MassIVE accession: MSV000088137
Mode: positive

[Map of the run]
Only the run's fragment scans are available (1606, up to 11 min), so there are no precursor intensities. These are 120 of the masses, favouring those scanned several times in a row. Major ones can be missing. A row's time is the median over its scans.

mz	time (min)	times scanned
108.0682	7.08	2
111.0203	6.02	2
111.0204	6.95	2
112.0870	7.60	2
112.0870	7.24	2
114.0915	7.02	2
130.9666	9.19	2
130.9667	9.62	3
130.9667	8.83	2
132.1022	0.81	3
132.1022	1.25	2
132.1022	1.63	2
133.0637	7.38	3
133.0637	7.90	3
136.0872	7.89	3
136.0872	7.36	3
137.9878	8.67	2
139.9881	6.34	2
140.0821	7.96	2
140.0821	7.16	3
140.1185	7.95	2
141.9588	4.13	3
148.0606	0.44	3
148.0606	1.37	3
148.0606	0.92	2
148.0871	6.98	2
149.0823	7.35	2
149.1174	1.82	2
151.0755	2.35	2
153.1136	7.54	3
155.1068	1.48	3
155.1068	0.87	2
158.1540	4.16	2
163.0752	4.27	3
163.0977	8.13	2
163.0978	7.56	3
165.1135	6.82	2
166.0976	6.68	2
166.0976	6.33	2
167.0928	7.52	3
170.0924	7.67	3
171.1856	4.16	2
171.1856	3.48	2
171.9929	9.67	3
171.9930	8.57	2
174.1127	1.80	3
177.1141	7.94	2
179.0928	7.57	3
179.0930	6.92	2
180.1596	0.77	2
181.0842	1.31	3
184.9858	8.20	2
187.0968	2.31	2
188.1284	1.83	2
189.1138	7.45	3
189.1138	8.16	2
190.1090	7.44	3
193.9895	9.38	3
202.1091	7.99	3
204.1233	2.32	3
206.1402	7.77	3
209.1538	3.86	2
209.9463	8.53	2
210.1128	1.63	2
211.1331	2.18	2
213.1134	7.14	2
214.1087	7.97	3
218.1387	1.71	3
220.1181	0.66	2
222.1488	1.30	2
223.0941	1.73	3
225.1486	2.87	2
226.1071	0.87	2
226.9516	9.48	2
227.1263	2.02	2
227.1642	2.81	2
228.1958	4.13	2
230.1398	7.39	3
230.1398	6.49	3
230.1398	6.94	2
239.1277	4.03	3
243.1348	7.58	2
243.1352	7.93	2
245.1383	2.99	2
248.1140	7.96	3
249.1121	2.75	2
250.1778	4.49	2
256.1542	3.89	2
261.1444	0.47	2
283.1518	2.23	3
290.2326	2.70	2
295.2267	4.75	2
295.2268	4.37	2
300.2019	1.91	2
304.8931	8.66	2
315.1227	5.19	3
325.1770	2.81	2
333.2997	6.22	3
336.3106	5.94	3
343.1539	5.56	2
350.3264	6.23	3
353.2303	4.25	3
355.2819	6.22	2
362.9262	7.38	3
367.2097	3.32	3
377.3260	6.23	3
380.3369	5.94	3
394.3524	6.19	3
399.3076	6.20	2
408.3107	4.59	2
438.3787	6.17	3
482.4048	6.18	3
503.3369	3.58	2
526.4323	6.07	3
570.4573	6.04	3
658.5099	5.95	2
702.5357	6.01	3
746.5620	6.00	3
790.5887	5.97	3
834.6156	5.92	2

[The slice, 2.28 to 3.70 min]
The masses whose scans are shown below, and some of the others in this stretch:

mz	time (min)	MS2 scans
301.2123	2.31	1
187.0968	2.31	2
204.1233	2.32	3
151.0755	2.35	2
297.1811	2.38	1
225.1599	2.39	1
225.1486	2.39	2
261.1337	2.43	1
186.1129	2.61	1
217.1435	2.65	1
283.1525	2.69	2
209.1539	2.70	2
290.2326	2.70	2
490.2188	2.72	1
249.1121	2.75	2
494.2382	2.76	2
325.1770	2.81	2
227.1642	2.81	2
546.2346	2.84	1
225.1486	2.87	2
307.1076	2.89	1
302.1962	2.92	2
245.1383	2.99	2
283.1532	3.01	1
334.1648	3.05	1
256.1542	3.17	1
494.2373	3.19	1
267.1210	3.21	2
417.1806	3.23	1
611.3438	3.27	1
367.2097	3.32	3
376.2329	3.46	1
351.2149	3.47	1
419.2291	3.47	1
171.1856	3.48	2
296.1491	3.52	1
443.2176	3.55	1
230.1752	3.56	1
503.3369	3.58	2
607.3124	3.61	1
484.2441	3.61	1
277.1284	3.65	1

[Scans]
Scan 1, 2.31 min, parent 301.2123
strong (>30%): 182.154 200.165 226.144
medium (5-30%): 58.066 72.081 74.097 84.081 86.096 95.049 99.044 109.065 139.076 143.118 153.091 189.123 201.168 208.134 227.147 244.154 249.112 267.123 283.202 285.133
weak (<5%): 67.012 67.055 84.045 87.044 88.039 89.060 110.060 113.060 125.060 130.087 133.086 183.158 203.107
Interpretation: C15H29N2O4+; most likely C15H28N2O4 as [M+H]+. No structure assigned.
Annotated peaks:
m/z 283.202 C15H27N2O3+ loss of H2O
m/z 244.154 C12H22NO4+ loss of C3H7N
m/z 226.144 C12H20NO3+ loss of C3H9NO
m/z 208.134 C12H18NO2+
m/z 200.165 C11H22NO2+
m/z 189.123 C8H17N2O3+
m/z 182.154 C11H20NO+
m/z 153.091 C9H13O2+
m/z 143.118 C7H15N2O+
m/z 139.076 C8H11O2+
m/z 130.087 C6H12NO2+
m/z 125.060 C7H9O2+
m/z 113.060 C6H9O2+
m/z 109.065 C7H9O+
m/z 99.044 C5H7O2+
m/z 95.049 C6H7O+
m/z 88.039 C3H6NO2+
m/z 86.096 C5H12N+
m/z 84.081 C5H10N+
m/z 74.097 C4H12N+
m/z 72.081 C4H10N+
m/z 58.066 C3H8N+

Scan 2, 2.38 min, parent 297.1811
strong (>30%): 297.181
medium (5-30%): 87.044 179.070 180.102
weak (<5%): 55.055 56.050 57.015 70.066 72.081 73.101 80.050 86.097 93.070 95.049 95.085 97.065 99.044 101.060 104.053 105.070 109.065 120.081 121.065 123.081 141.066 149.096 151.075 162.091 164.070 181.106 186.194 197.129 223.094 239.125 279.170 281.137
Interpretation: Best ion formula, uncertain: C15H25N2O4+.
Annotated peaks:
m/z 297.181 C15H25N2O4+ (precursor)
m/z 279.170 C15H23N2O3+ loss of H2O
m/z 197.129 C10H17N2O2+
m/z 180.102 C10H14NO2+
m/z 179.070 C10H11O3+
m/z 164.070 C9H10NO2+
m/z 162.091 C10H12NO+
m/z 151.075 C9H11O2+
m/z 149.096 C10H13O+
m/z 141.066 C6H9N2O2+
m/z 123.081 C8H11O+
m/z 121.065 C8H9O+
m/z 120.081 C8H10N+
m/z 109.065 C7H9O+
m/z 105.070 C8H9+
m/z 101.060 C5H9O2+
m/z 99.044 C5H7O2+
m/z 97.065 C6H9O+
m/z 95.085 C7H11+
m/z 95.049 C6H7O+
m/z 93.070 C7H9+
m/z 87.044 C4H7O2+
m/z 86.097 C5H12N+
m/z 80.050 C5H6N+
m/z 73.101 C5H13+
m/z 72.081 C4H10N+
m/z 70.066 C4H8N+
m/z 56.050 C3H6N+
m/z 55.055 C4H7+

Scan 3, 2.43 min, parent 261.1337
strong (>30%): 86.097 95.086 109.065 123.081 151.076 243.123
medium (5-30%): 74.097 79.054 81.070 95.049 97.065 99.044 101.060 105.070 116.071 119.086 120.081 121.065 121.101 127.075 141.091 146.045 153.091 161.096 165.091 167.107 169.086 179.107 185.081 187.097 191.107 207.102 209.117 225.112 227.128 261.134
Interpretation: Losses from the precursor: H2O to 243.123, 2 H2O to 225.112, 3 H2O to 207.102, C6H12O6 to 81.070. Small ions: 169.086 C9H13O3+, 167.107 C10H15O2+, 153.091 C9H13O2+, 141.091 C8H13O2+, 127.075 C7H11O2+, 123.081 C8H11O+, 121.101 C9H13+, 120.081 C8H10N+, 116.071 C5H10NO2+, 109.065 C7H9O+, 101.060 C5H9O2+, 99.044 C5H7O2+, 97.065 C6H9O+, 95.086 C7H11+, 95.049 C6H7O+, 86.097 C5H12N+, 81.070 C6H9+, 79.054 C6H7+, 74.097 C4H12N+. No formula scored well. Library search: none.

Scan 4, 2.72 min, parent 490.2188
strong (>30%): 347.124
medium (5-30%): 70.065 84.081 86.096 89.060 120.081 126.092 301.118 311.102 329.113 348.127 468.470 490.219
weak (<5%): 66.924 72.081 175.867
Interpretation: Small ions: 126.092 C7H12NO+, 89.060 C4H9O2+, 86.096 C5H12N+, 84.081 C5H10N+, 70.065 C4H8N+. No formula scored well. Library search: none.

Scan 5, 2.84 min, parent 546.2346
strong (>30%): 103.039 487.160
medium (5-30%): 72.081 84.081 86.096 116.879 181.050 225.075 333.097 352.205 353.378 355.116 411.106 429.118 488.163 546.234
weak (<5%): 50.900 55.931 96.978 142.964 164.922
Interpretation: Small ions: 103.039 C4H7O3+, 86.096 C5H12N+, 84.081 C5H10N+, 72.081 C4H10N+. Ranked ion formulas (unconfirmed): C28H36NO10+, score 0.17. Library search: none.

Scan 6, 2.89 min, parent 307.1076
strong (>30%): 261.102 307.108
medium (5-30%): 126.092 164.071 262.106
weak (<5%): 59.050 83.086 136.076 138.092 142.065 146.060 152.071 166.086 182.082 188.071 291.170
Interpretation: Best ion formula, uncertain: C18H15N2O3+.
Annotated peaks:
m/z 307.108 C18H15N2O3+ (precursor)
m/z 261.102 C17H13N2O+ loss of CH2O2
m/z 188.071 C11H10NO2+
m/z 164.071 C9H10NO2+
m/z 152.071 C8H10NO2+
m/z 146.060 C9H8NO+
m/z 142.065 C10H8N+
m/z 136.076 C8H10NO+
m/z 59.050 C3H7O+

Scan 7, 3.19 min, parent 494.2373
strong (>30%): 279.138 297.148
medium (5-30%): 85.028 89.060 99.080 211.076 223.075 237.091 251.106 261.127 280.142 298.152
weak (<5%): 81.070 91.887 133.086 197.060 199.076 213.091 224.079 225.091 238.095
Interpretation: C25H36NO9+; most likely C25H32O9 as [M+NH4]+. No structure assigned.
Annotated peaks:
m/z 297.148 C19H21O3+
m/z 261.127 C19H17O+
m/z 251.106 C17H15O2+
m/z 237.091 C16H13O2+
m/z 225.091 C15H13O2+
m/z 223.075 C15H11O2+
m/z 213.091 C14H13O2+
m/z 211.076 C14H11O2+
m/z 199.076 C13H11O2+
m/z 133.086 C6H13O3+
m/z 99.080 C6H11O+
m/z 89.060 C4H9O2+
m/z 85.028 C4H5O2+

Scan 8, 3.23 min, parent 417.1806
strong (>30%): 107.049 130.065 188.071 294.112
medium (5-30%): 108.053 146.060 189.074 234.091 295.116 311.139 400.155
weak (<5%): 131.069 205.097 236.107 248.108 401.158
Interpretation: C25H25N2O4+; most likely C25H24N2O4 as [M+H]+. No structure assigned.
Annotated peaks:
m/z 400.155 C25H22NO4+ loss of NH3
m/z 311.139 C18H19N2O3+
m/z 294.112 C18H16NO3+
m/z 234.091 C16H12NO+
m/z 188.071 C11H10NO2+
m/z 146.060 C9H8NO+
m/z 130.065 C9H8N+
m/z 107.049 C7H7O+

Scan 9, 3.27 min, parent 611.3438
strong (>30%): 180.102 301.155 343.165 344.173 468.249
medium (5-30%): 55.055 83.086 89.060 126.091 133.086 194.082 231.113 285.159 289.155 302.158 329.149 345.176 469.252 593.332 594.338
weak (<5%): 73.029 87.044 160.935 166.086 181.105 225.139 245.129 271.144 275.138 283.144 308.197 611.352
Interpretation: C33H47N4O7+; most likely C33H46N4O7 as [M+H]+. No structure assigned. Class: Tetrapyrroles and derivatives.
Annotated peaks:
m/z 593.332 C33H45N4O6+ loss of H2O
m/z 468.249 C26H34N3O5+
m/z 344.173 C19H24N2O4+•
m/z 343.165 C19H23N2O4+
m/z 329.149 C18H21N2O4+
m/z 301.155 C17H21N2O3+
m/z 289.155 C16H21N2O3+
m/z 285.159 C17H21N2O2+
m/z 271.144 C16H19N2O2+
m/z 245.129 C14H17N2O2+
m/z 231.113 C13H15N2O2+
m/z 194.082 C10H12NO3+
m/z 180.102 C10H14NO2+
m/z 126.091 C7H12NO+
m/z 83.086 C6H11+
m/z 73.029 C3H5O2+
m/z 55.055 C4H7+

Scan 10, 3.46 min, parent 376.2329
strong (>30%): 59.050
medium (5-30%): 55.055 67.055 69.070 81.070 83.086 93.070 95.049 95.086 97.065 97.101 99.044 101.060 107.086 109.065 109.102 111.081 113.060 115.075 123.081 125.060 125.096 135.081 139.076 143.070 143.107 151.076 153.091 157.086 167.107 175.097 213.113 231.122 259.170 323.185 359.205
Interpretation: C18H34NO7+; most likely C18H30O7 as [M+NH4]+. No structure assigned.
Annotated peaks:
m/z 323.185 C18H27O5+ loss of 2 H2O + NH3
m/z 259.170 C17H23O2+
m/z 231.122 C11H19O5+
m/z 213.113 C11H17O4+
m/z 175.097 C8H15O4+
m/z 167.107 C10H15O2+
m/z 157.086 C8H13O3+
m/z 153.091 C9H13O2+
m/z 151.076 C9H11O2+
m/z 143.107 C8H15O2+
m/z 143.070 C7H11O3+
m/z 139.076 C8H11O2+
m/z 135.081 C9H11O+
m/z 125.096 C8H13O+
m/z 125.060 C7H9O2+
m/z 123.081 C8H11O+
m/z 115.075 C6H11O2+
m/z 113.060 C6H9O2+
m/z 111.081 C7H11O+
m/z 109.102 C8H13+
m/z 109.065 C7H9O+
m/z 107.086 C8H11+
m/z 101.060 C5H9O2+
m/z 99.044 C5H7O2+
m/z 97.101 C7H13+
m/z 97.065 C6H9O+
m/z 95.086 C7H11+
m/z 95.049 C6H7O+
m/z 93.070 C7H9+
m/z 83.086 C6H11+
m/z 81.070 C6H9+
m/z 69.070 C5H9+
m/z 67.055 C5H7+
m/z 59.050 C3H7O+
m/z 55.055 C4H7+

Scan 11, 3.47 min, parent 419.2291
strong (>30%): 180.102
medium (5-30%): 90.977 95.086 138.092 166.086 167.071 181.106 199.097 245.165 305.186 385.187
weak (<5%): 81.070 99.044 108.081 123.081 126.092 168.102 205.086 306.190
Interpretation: Best ion formula, uncertain: C21H31N4O5+.
Annotated peaks:
m/z 385.187 C20H25N4O4+
m/z 305.186 C17H25N2O3+
m/z 245.165 C15H21N2O+
m/z 180.102 C10H14NO2+
m/z 167.071 C9H11O3+
m/z 166.086 C9H12NO2+
m/z 138.092 C8H12NO+
m/z 108.081 C7H10N+
m/z 95.086 C7H11+
m/z 81.070 C6H9+

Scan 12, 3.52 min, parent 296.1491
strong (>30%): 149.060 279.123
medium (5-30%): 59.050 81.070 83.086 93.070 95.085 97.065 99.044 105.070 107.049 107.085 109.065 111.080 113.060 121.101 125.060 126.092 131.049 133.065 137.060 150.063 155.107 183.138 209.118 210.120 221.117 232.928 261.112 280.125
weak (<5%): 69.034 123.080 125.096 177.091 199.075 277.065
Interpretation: The ion is C15H22NO5+.
Annotated peaks:
m/z 279.123 C15H19O5+ loss of NH3
m/z 261.112 C15H17O4+ loss of H2O + NH3
m/z 221.117 C13H17O3+ loss of C2H5NO2
m/z 209.118 C12H17O3+ loss of C3H5NO2
m/z 199.075 C13H11O2+
m/z 183.138 C11H19O2+
m/z 177.091 C11H13O2+
m/z 155.107 C9H15O2+
m/z 149.060 C9H9O2+
m/z 137.060 C8H9O2+
m/z 133.065 C9H9O+
m/z 131.049 C9H7O+
m/z 125.096 C8H13O+
m/z 125.060 C7H9O2+
m/z 123.080 C8H11O+
m/z 121.101 C9H13+
m/z 113.060 C6H9O2+
m/z 111.080 C7H11O+
m/z 109.065 C7H9O+
m/z 107.085 C8H11+
m/z 107.049 C7H7O+
m/z 105.070 C8H9+
m/z 99.044 C5H7O2+
m/z 97.065 C6H9O+
m/z 95.085 C7H11+
m/z 93.070 C7H9+
m/z 83.086 C6H11+
m/z 81.070 C6H9+
m/z 69.034 C4H5O+
m/z 59.050 C3H7O+

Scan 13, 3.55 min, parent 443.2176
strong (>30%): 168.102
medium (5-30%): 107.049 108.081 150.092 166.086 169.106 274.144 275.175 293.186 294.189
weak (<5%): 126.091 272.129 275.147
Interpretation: Best ion formula, uncertain: C24H31N2O6+.
Annotated peaks:
m/z 293.186 C16H25N2O3+
m/z 275.175 C16H23N2O2+
m/z 274.144 C16H20NO3+
m/z 168.102 C9H14NO2+
m/z 166.086 C9H12NO2+
m/z 150.092 C9H12NO+
m/z 126.091 C7H12NO+
m/z 108.081 C7H10N+
m/z 107.049 C7H7O+

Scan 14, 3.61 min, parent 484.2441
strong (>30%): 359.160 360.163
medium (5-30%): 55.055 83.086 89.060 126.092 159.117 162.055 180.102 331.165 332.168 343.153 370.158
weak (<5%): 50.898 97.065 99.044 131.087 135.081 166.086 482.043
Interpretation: The ion is C26H34N3O6+. Class: Tetrapyrroles and derivatives.
Annotated peaks:
m/z 359.160 C19H23N2O5+
m/z 331.165 C18H23N2O4+
m/z 180.102 C10H14NO2+
m/z 166.086 C9H12NO2+
m/z 162.055 C9H8NO2+
m/z 159.117 C12H15+
m/z 135.081 C9H11O+
m/z 126.092 C7H12NO+
m/z 99.044 C5H7O2+
m/z 83.086 C6H11+
m/z 55.055 C4H7+

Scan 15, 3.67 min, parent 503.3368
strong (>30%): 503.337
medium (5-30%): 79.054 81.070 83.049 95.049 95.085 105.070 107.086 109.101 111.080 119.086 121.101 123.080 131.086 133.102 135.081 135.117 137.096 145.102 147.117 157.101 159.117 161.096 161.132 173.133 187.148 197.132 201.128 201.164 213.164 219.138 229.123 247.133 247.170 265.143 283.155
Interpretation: The ion is C30H47O6+. Class: Prenol lipids.
Annotated peaks:
m/z 503.337 C30H47O6+ (precursor)
m/z 283.155 C15H23O5+
m/z 265.143 C15H21O4+
m/z 247.170 C16H23O2+
m/z 247.133 C15H19O3+
m/z 229.123 C15H17O2+
m/z 219.138 C14H19O2+
m/z 213.164 C16H21+
m/z 201.164 C15H21+
m/z 201.128 C14H17O+
m/z 197.132 C15H17+
m/z 187.148 C14H19+
m/z 173.133 C13H17+
m/z 161.132 C12H17+
m/z 161.096 C11H13O+
m/z 159.117 C12H15+
m/z 157.101 C12H13+
m/z 147.117 C11H15+
m/z 145.102 C11H13+
m/z 137.096 C9H13O+
m/z 135.117 C10H15+
m/z 135.081 C9H11O+
m/z 133.102 C10H13+
m/z 131.086 C10H11+
m/z 123.080 C8H11O+
m/z 121.101 C9H13+
m/z 119.086 C9H11+
m/z 111.080 C7H11O+
m/z 109.101 C8H13+
m/z 107.086 C8H11+
m/z 105.070 C8H9+
m/z 95.085 C7H11+
m/z 95.049 C6H7O+
m/z 83.049 C5H7O+
m/z 81.070 C6H9+
m/z 79.054 C6H7+

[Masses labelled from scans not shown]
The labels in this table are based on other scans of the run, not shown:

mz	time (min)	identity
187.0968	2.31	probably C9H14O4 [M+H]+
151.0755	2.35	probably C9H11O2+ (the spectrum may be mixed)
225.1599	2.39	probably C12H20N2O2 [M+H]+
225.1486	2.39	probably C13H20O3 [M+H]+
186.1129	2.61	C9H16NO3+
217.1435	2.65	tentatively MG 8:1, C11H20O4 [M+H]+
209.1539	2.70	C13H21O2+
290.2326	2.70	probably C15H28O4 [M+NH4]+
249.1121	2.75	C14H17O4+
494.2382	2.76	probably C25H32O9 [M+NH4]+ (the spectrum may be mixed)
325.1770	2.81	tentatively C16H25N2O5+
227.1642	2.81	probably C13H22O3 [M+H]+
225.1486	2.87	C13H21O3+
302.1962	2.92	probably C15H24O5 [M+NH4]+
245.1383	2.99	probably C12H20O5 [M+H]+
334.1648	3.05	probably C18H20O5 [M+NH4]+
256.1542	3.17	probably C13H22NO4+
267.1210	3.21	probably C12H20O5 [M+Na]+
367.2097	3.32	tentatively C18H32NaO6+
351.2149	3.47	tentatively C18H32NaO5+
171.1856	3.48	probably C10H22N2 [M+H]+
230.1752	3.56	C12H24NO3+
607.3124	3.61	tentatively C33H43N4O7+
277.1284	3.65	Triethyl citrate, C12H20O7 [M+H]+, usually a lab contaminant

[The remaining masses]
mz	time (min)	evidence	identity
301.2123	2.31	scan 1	probably C15H28N2O4 [M+H]+
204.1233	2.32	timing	probably [M+NH4]+ of the molecule that gives 187.0968 (C9H14O4)
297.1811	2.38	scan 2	tentatively C15H25N2O4+
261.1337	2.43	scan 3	unknown
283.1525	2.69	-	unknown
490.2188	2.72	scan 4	unknown
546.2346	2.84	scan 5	unknown
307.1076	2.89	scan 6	tentatively C18H15N2O3+
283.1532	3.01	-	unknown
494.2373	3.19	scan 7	probably C25H32O9 [M+NH4]+
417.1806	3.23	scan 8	probably C25H24N2O4 [M+H]+
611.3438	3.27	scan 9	probably C33H46N4O7 [M+H]+
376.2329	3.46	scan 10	probably C18H30O7 [M+NH4]+
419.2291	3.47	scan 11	tentatively C21H31N4O5+
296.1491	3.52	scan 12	C15H22NO5+
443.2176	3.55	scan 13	tentatively C24H31N2O6+
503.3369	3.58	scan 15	C30H47O6+
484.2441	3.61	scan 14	C26H34N3O6+

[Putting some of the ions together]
- At 2.31 min, 2 masses probably come from one molecule, C9H14O4: 187.0968 [M+H]+ and 204.1233 [M+NH4]+.